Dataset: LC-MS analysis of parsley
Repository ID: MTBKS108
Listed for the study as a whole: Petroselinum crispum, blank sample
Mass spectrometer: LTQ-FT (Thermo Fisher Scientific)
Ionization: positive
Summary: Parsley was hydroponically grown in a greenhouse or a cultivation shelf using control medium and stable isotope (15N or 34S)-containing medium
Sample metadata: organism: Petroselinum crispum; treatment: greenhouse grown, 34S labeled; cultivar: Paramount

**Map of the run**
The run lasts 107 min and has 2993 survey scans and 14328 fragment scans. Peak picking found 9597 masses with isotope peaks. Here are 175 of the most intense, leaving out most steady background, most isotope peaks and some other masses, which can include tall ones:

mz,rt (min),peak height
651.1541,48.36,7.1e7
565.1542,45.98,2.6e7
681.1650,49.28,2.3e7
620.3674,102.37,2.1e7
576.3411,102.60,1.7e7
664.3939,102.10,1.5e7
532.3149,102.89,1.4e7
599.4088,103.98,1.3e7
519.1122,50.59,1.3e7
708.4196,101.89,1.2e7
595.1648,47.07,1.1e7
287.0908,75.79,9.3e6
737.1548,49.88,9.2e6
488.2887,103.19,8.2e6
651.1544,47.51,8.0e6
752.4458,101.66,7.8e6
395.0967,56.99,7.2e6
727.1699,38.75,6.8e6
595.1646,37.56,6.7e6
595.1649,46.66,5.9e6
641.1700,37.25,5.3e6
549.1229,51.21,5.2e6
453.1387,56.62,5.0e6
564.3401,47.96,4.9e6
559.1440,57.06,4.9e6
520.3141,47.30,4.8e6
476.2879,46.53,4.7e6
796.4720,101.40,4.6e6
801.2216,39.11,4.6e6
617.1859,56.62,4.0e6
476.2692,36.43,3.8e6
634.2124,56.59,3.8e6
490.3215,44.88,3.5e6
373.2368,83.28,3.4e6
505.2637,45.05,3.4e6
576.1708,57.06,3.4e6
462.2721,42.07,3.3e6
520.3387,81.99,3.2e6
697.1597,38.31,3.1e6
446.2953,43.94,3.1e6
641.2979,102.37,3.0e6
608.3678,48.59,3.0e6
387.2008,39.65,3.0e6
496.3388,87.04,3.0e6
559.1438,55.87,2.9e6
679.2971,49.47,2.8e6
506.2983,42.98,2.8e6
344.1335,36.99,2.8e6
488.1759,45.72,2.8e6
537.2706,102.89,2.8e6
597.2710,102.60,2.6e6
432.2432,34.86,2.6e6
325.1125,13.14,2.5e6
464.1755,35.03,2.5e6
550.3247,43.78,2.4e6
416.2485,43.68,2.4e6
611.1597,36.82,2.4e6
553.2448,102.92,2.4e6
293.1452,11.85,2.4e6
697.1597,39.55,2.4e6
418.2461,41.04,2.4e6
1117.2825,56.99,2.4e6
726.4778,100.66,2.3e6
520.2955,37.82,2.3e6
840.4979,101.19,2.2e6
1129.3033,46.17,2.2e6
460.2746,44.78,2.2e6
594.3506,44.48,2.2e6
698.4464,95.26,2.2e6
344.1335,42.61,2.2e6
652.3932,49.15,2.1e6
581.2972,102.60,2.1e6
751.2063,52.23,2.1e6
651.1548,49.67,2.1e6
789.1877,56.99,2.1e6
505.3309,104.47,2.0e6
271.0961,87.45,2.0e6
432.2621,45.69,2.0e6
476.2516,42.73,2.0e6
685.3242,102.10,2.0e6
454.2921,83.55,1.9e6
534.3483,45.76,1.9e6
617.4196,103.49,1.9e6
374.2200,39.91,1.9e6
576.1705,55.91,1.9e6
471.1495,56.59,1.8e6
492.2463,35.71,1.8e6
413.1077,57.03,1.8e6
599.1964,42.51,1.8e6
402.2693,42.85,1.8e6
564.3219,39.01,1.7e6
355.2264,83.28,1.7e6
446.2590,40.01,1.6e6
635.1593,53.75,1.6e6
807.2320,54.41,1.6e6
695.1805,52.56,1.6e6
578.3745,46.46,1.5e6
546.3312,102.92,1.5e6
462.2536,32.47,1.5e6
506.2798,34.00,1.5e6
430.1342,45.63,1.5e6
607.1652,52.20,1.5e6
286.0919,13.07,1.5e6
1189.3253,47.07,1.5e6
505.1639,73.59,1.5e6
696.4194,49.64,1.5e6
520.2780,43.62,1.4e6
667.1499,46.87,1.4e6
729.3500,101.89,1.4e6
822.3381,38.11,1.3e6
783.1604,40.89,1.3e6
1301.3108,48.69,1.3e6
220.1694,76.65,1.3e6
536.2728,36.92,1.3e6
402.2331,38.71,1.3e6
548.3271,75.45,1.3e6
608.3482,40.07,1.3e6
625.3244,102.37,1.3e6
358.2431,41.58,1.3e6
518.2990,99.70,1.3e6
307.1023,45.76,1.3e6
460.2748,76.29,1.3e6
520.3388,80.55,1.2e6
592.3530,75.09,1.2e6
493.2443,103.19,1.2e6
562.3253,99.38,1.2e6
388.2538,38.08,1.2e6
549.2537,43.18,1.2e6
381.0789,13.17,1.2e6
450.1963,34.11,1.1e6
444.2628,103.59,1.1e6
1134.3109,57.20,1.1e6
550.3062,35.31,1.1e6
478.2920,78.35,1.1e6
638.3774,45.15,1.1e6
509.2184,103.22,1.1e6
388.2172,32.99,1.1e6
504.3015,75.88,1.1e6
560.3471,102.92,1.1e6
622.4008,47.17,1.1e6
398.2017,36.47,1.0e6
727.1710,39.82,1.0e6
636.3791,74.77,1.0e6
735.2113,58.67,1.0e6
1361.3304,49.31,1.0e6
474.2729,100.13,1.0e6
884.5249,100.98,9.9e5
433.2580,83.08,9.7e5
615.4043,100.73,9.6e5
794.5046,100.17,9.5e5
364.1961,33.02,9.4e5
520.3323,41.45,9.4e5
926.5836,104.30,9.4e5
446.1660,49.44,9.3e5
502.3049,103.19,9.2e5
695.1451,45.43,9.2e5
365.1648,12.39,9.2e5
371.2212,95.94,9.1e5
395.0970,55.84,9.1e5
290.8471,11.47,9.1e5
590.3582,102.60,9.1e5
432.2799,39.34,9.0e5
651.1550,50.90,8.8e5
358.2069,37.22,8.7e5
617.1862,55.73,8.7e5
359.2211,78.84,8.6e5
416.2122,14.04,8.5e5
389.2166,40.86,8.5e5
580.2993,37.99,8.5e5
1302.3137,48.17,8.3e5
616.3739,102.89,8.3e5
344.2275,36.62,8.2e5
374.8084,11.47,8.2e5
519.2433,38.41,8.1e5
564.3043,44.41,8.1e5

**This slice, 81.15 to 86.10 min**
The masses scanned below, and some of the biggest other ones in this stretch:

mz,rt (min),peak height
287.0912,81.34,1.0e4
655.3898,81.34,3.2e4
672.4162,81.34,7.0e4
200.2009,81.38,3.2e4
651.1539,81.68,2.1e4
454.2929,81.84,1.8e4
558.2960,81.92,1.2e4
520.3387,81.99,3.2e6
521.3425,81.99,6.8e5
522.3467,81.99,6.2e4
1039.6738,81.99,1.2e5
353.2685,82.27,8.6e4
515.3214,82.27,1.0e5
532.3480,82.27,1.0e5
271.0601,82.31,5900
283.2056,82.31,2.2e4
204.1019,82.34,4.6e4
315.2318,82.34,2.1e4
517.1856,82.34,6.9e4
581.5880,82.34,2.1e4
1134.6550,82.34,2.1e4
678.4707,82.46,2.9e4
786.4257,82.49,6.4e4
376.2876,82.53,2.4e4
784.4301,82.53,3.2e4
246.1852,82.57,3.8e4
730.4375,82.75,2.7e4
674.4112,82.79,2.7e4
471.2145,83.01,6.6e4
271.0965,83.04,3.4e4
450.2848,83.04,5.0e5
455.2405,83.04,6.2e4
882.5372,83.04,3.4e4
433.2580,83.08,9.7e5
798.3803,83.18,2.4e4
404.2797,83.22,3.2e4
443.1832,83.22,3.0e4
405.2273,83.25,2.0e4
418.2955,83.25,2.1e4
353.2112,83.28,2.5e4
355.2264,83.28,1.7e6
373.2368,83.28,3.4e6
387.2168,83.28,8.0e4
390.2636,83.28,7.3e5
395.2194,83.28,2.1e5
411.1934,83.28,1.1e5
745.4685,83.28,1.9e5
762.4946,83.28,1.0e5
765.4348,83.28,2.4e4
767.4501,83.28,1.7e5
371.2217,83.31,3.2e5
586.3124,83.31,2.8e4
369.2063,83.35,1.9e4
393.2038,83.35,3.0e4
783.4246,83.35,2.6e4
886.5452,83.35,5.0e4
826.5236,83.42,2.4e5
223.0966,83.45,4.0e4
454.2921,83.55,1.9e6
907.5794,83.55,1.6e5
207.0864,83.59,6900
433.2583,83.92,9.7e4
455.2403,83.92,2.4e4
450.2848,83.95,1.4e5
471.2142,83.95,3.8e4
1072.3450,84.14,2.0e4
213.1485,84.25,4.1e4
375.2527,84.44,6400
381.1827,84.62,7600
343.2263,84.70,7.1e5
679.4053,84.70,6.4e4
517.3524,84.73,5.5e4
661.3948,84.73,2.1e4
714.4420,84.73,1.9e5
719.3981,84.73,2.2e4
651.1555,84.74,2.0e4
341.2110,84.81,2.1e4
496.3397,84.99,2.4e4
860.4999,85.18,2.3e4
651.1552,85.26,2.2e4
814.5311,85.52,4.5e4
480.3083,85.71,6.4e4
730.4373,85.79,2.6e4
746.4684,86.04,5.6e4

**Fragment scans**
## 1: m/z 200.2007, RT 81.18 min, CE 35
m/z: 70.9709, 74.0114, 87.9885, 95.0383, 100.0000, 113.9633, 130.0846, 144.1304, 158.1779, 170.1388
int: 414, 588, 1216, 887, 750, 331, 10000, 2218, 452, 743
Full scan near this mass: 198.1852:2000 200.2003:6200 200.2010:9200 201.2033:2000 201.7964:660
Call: Best ion formula, uncertain: C12H26NO+. Some main peaks are unassigned, so the spectrum may be mixed.

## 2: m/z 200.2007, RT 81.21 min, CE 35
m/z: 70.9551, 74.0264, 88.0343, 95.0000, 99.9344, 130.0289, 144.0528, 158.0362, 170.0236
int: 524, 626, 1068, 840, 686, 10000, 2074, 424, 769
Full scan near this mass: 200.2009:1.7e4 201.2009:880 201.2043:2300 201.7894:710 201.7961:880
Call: Best ion formula, uncertain: C12H26NO+. Some main peaks are unassigned, so the spectrum may be mixed.

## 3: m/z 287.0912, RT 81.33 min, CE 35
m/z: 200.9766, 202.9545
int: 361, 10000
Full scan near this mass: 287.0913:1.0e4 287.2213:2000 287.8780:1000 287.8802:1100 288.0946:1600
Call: The ion is C16H15O5+. This scan alone may not settle the call. Some main peaks are unassigned, so the spectrum may be mixed.

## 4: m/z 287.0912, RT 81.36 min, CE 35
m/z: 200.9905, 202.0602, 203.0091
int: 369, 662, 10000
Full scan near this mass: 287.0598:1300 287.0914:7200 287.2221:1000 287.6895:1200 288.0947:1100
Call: The ion is C16H15O5+. This scan alone may not settle the call. Some main peaks are unassigned, so the spectrum may be mixed.

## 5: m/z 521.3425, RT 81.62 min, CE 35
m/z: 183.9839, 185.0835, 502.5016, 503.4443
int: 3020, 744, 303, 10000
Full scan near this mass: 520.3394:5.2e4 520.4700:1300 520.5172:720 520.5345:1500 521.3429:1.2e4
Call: Best ion formula, uncertain: C26H51NO7P+. The selected precursor is its M+1 isotope peak.

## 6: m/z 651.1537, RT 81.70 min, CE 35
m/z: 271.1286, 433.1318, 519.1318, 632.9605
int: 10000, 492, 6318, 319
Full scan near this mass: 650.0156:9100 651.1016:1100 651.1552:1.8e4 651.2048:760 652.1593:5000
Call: The ion is C29H31O17+. This scan alone may not settle the call. Some main peaks are unassigned, so the spectrum may be mixed.

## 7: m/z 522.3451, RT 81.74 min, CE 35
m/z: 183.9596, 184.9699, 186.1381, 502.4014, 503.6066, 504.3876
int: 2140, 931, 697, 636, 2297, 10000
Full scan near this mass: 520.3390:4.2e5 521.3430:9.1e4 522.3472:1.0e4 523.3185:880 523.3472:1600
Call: Best ion formula, uncertain: C26H51NO7P+. The selected precursor is its M+2 isotope peak.

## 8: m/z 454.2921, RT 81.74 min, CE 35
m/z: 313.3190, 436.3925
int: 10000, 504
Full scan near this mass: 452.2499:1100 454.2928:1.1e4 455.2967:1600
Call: Best ion formula, uncertain: C21H45NO7P+. This scan alone may not settle the call.

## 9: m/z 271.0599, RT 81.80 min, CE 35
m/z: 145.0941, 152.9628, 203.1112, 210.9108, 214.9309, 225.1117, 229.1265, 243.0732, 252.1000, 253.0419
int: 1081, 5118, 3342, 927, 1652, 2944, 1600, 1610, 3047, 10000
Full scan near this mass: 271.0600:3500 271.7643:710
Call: Best ion formula, uncertain: C15H11O5+. Possibly formed in the source. Some main peaks are unassigned, so the spectrum may be mixed.

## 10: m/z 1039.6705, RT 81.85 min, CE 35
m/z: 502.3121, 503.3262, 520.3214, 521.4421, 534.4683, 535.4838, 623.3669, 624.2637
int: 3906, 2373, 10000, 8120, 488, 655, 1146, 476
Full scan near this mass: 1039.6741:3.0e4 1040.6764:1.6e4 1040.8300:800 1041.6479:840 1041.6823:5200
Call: The ion is C52H101N2O14P2+. This ion alone may not settle the call. Some main peaks are unassigned, so the spectrum may be mixed.

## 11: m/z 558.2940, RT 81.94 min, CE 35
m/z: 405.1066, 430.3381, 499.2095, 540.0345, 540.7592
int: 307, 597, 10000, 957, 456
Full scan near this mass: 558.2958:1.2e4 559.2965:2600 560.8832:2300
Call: Best ion formula, uncertain: C26H50KNO7P+. This ion alone may not settle the call.

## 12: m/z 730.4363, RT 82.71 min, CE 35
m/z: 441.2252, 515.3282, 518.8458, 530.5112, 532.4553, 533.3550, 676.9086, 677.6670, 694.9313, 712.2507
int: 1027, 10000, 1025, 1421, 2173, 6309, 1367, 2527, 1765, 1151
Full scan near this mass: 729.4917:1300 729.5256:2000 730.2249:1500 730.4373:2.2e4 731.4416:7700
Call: Best ion formula, uncertain: C37H64NO13+. (p = 0.57)

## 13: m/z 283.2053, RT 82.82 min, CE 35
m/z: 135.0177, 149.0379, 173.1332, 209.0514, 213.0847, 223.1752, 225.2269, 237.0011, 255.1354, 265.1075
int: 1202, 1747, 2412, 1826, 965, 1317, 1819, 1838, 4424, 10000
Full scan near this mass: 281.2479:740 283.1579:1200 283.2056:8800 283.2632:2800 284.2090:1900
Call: No formula scored well. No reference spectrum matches.

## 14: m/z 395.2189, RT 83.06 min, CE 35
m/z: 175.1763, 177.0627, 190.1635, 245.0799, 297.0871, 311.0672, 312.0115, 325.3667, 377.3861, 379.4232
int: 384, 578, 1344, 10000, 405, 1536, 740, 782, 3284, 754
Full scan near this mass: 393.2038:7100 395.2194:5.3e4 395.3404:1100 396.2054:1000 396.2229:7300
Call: The ion is C23H32NaO4+. This ion alone may not settle the call. (p = 0.98).
Annotated peaks: 245.0799 C14H13O4+

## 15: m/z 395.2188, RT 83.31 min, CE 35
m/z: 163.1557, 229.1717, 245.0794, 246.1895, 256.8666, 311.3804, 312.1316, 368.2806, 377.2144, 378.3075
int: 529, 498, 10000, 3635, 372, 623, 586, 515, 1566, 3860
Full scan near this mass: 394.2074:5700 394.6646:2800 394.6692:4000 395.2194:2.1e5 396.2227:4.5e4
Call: The ion is C23H32NaO4+. This ion alone may not settle the call. (p = 0.98).
Annotated peaks: 245.0794 C12H14NaO4+

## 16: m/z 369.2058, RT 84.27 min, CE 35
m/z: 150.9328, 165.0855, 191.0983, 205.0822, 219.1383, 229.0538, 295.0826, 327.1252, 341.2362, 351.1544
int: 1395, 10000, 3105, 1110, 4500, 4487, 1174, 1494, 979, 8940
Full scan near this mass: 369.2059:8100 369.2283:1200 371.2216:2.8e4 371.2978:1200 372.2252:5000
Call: Best ion formula, uncertain: C23H29O4+. Some main peaks are unassigned, so the spectrum may be mixed.

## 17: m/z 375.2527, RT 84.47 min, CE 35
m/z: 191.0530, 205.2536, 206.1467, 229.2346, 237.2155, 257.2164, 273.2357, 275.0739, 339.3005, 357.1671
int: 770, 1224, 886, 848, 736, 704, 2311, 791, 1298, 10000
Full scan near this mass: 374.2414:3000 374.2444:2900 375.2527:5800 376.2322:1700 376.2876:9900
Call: Best ion formula, uncertain: C23H35O4+. This ion alone may not settle the call. Some main peaks are unassigned, so the spectrum may be mixed.

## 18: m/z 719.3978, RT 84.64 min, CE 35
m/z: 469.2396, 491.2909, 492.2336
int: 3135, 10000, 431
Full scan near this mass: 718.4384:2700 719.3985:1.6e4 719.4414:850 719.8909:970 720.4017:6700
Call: No formula scored well. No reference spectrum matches.

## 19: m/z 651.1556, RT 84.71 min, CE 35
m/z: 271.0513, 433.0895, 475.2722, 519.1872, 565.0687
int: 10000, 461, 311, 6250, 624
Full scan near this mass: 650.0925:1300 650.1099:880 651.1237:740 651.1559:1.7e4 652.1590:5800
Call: The ion is C29H31O17+. This scan alone may not settle the call. Some main peaks are unassigned, so the spectrum may be mixed.

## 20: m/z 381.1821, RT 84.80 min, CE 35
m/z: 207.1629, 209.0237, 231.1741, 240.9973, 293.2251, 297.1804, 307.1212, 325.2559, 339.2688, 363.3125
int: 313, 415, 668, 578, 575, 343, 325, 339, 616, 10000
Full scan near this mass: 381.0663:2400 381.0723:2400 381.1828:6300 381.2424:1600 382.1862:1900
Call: Best ion formula, uncertain: C22H30KO3+. This ion alone may not settle the call. Some main peaks are unassigned, so the spectrum may be mixed. The spectrum may be mixed.

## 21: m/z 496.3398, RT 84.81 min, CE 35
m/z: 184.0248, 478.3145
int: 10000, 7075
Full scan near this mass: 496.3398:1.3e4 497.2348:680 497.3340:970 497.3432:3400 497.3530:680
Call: Best ion formula, uncertain: C24H51NO7P+. This scan alone may not settle the call.

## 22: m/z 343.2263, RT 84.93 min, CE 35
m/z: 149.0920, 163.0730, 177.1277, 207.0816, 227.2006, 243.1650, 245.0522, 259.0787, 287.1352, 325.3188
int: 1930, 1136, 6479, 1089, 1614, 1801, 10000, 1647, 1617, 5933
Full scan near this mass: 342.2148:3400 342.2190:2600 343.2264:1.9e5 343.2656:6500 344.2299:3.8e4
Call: Best ion formula, uncertain: C22H31O3+. Some main peaks are unassigned, so the spectrum may be mixed.

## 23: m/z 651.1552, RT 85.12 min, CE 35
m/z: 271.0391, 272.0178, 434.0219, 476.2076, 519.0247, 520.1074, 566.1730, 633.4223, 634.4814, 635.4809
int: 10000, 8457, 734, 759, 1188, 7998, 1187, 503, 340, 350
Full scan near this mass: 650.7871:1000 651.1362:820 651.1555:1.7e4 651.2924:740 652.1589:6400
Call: The ion is C29H31O17+. This scan alone may not settle the call. (p = 0.98).
Annotated peaks: 520.1074 C20H24O16+•

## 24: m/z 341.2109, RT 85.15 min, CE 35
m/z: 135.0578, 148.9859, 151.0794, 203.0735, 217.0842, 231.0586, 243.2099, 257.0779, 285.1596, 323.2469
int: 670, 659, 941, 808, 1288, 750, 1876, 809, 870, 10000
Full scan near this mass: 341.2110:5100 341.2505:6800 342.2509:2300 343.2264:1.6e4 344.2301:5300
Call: Best ion formula, uncertain: C22H29O3+. Some main peaks are unassigned, so the spectrum may be mixed. The spectrum may be mixed.

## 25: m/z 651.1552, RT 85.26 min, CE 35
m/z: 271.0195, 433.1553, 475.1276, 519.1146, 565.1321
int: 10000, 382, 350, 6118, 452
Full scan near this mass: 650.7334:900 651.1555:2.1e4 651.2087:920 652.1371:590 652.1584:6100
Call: The ion is C29H31O17+. This scan alone may not settle the call. Some main peaks are unassigned, so the spectrum may be mixed.

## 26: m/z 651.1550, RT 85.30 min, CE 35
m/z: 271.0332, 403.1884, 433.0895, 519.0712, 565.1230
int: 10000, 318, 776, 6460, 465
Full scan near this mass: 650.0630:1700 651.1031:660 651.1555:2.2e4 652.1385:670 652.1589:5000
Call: The ion is C29H31O17+. This scan alone may not settle the call. Some main peaks are unassigned, so the spectrum may be mixed.

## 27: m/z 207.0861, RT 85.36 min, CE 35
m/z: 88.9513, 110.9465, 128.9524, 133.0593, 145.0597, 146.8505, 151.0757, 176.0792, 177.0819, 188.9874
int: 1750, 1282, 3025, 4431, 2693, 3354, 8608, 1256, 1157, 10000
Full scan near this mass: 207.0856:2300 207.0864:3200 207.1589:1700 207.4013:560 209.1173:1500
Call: The ion is C8H15O6+. This scan alone may not settle the call. Some main peaks are unassigned, so the spectrum may be mixed. The spectrum may be mixed.

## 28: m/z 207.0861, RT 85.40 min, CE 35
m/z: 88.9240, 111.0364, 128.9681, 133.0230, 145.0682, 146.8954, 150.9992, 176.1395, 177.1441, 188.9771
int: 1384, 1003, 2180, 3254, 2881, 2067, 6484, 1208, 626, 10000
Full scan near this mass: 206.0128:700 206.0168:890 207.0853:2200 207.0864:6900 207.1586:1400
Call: The ion is C8H15O6+. This scan alone may not settle the call. Some main peaks are unassigned, so the spectrum may be mixed.

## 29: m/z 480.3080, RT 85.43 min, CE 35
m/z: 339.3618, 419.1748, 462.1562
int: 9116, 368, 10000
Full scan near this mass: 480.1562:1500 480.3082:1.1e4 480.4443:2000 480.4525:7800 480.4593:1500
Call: Best ion formula, uncertain: C23H47NO7P+. This scan alone may not settle the call. Some main peaks are unassigned, so the spectrum may be mixed. The spectrum may be mixed.

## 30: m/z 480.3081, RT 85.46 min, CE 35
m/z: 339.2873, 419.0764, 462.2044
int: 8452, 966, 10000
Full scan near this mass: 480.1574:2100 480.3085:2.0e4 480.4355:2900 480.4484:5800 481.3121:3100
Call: lysophosphatidylethanolamine; LPE 18:1; C23H46NO7P; [M+H]+.

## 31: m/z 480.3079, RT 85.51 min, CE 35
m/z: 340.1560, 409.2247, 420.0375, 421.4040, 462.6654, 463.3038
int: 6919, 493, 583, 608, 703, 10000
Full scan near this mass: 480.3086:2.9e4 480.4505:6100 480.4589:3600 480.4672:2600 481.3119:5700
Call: Best ion formula, uncertain: C23H47NO7P+. This scan alone may not settle the call. (p = 0.74)

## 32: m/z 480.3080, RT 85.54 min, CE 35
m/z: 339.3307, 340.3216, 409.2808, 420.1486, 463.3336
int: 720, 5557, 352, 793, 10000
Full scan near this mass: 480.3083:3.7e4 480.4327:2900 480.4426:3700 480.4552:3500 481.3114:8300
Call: The ion is C23H47NO7P+. This scan alone may not settle the call. Some main peaks are unassigned, so the spectrum may be mixed.

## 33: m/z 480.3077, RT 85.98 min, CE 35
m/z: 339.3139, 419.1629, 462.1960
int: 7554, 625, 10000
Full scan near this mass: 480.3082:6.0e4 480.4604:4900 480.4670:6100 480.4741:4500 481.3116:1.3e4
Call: Best ion formula, uncertain: C23H47NO7P+. This scan alone may not settle the call. Some main peaks are unassigned, so the spectrum may be mixed.

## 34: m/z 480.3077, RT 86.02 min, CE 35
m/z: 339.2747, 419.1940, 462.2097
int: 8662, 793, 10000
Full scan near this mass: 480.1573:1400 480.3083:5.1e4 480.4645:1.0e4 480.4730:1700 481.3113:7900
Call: Best ion formula, uncertain: C23H47NO7P+. This scan alone may not settle the call. Some main peaks are unassigned, so the spectrum may be mixed.

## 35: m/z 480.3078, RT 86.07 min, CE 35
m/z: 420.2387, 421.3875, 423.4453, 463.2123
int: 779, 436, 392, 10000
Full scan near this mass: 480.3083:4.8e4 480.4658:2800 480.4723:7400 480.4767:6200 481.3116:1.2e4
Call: Best ion formula, uncertain: C23H47NO7P+. This scan alone may not settle the call. Some main peaks are unassigned, so the spectrum may be mixed.

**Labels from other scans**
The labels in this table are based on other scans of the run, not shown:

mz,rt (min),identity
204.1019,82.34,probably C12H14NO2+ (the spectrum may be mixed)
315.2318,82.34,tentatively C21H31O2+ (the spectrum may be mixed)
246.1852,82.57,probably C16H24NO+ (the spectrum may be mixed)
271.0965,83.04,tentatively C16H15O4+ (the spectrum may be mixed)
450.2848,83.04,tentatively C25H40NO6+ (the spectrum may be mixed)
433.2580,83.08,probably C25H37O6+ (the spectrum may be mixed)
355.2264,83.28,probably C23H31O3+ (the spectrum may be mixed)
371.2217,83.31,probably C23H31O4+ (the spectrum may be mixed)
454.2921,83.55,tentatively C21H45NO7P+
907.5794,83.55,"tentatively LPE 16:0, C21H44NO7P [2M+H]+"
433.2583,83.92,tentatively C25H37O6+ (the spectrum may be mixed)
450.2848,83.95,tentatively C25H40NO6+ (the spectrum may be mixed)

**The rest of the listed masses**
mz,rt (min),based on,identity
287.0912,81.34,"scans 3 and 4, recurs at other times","probably C16H15O5+ (the spectrum may be mixed) (perhaps background, or a peak's tail)"
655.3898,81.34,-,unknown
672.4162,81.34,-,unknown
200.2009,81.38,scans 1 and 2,tentatively C12H26NO+ (the spectrum may be mixed)
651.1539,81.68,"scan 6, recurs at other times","probably C29H31O17+ (the spectrum may be mixed) (perhaps background, or a peak's tail)"
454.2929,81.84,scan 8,tentatively C21H45NO7P+
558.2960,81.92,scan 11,tentatively C26H50KNO7P+
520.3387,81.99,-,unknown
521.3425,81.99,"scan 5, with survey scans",probably an isotope peak of 520.3387
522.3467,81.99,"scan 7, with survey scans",probably an isotope peak of 520.3387
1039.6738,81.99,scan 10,probably C52H101N2O14P2+ (the spectrum may be mixed)
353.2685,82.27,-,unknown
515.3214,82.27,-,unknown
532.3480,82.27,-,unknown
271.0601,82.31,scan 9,tentatively C15H11O5+ (the spectrum may be mixed)
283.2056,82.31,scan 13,unknown
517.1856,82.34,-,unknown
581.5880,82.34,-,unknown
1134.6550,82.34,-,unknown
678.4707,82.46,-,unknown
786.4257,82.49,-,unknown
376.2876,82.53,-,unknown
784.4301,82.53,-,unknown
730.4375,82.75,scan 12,tentatively C37H64NO13+
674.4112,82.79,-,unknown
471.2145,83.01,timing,probably [M+K]+ of the molecule that gives 433.2580 (C25H36O6)
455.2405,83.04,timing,probably [M+Na]+ of the molecule that gives 433.2580 (C25H36O6)
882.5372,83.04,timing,probably [2M+NH4]+ of the molecule that gives 433.2580 (C25H36O6)
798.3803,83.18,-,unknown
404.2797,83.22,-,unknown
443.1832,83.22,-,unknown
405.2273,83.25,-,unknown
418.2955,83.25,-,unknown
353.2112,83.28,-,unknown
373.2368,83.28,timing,probably [M+H]+ of the molecule that gives 395.2194 (C23H32O4)
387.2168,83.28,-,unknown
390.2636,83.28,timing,probably [M+NH4]+ of the molecule that gives 395.2194 (C23H32O4)
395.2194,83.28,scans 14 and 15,"probably C23H32NaO4+, which with 373.2368, 390.2636, 411.1934, 745.4685, 767.4501, 762.4946 and 783.4246 fits [M+Na]+ of C23H32O4"
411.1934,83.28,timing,probably [M+K]+ of the molecule that gives 395.2194 (C23H32O4)
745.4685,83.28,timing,probably [2M+H]+ of the molecule that gives 395.2194 (C23H32O4)
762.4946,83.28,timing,probably [2M+NH4]+ of the molecule that gives 395.2194 (C23H32O4)
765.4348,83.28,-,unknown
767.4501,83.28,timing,probably [2M+Na]+ of the molecule that gives 395.2194 (C23H32O4)
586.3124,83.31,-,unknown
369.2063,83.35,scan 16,tentatively C23H29O4+ (the spectrum may be mixed)
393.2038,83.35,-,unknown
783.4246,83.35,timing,probably [2M+K]+ of the molecule that gives 395.2194 (C23H32O4)
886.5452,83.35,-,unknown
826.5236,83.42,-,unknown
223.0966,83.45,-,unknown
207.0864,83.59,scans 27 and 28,probably C8H15O6+ (the spectrum may be mixed)
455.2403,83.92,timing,probably [M+Na]+ of the molecule that gives 450.2848 (tentatively C25H36O6)
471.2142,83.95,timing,probably [M+K]+ of the molecule that gives 450.2848 (tentatively C25H36O6)
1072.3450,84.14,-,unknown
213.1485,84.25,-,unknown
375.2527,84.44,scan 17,tentatively C23H35O4+ (the spectrum may be mixed)
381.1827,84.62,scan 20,tentatively C22H30KO3+ (the spectrum may be mixed)
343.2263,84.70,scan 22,tentatively C22H31O3+ (the spectrum may be mixed)
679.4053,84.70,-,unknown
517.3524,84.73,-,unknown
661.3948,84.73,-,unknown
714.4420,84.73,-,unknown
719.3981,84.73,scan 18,unknown
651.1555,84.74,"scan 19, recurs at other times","probably C29H31O17+ (the spectrum may be mixed) (perhaps background, or a peak's tail)"
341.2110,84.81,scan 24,tentatively C22H29O3+ (the spectrum may be mixed)
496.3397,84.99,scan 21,tentatively C24H51NO7P+
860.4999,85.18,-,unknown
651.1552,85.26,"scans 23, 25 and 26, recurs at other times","probably C29H31O17+ (perhaps background, or a peak's tail)"
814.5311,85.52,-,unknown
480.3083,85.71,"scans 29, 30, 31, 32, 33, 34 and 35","LPE 18:1, C23H46NO7P [M+H]+"
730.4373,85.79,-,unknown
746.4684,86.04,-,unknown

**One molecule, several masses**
- At 83.08 min, 4 masses probably come from one molecule, C25H36O6: 433.2580 [M+H]+, 455.2405 [M+Na]+, 471.2145 [M+K]+ and 882.5372 [2M+NH4]+.
- At 83.28 min, 8 masses probably come from one molecule, C23H32O4: 395.2194 [M+Na]+, 373.2368 [M+H]+, 390.2636 [M+NH4]+, 411.1934 [M+K]+, 745.4685 [2M+H]+, 767.4501 [2M+Na]+, 762.4946 [2M+NH4]+ and 783.4246 [2M+K]+.
- At 83.95 min, 3 masses probably come from one molecule, C25H36O6: 450.2848 [M+NH4]+, 455.2403 [M+Na]+ and 471.2142 [M+K]+.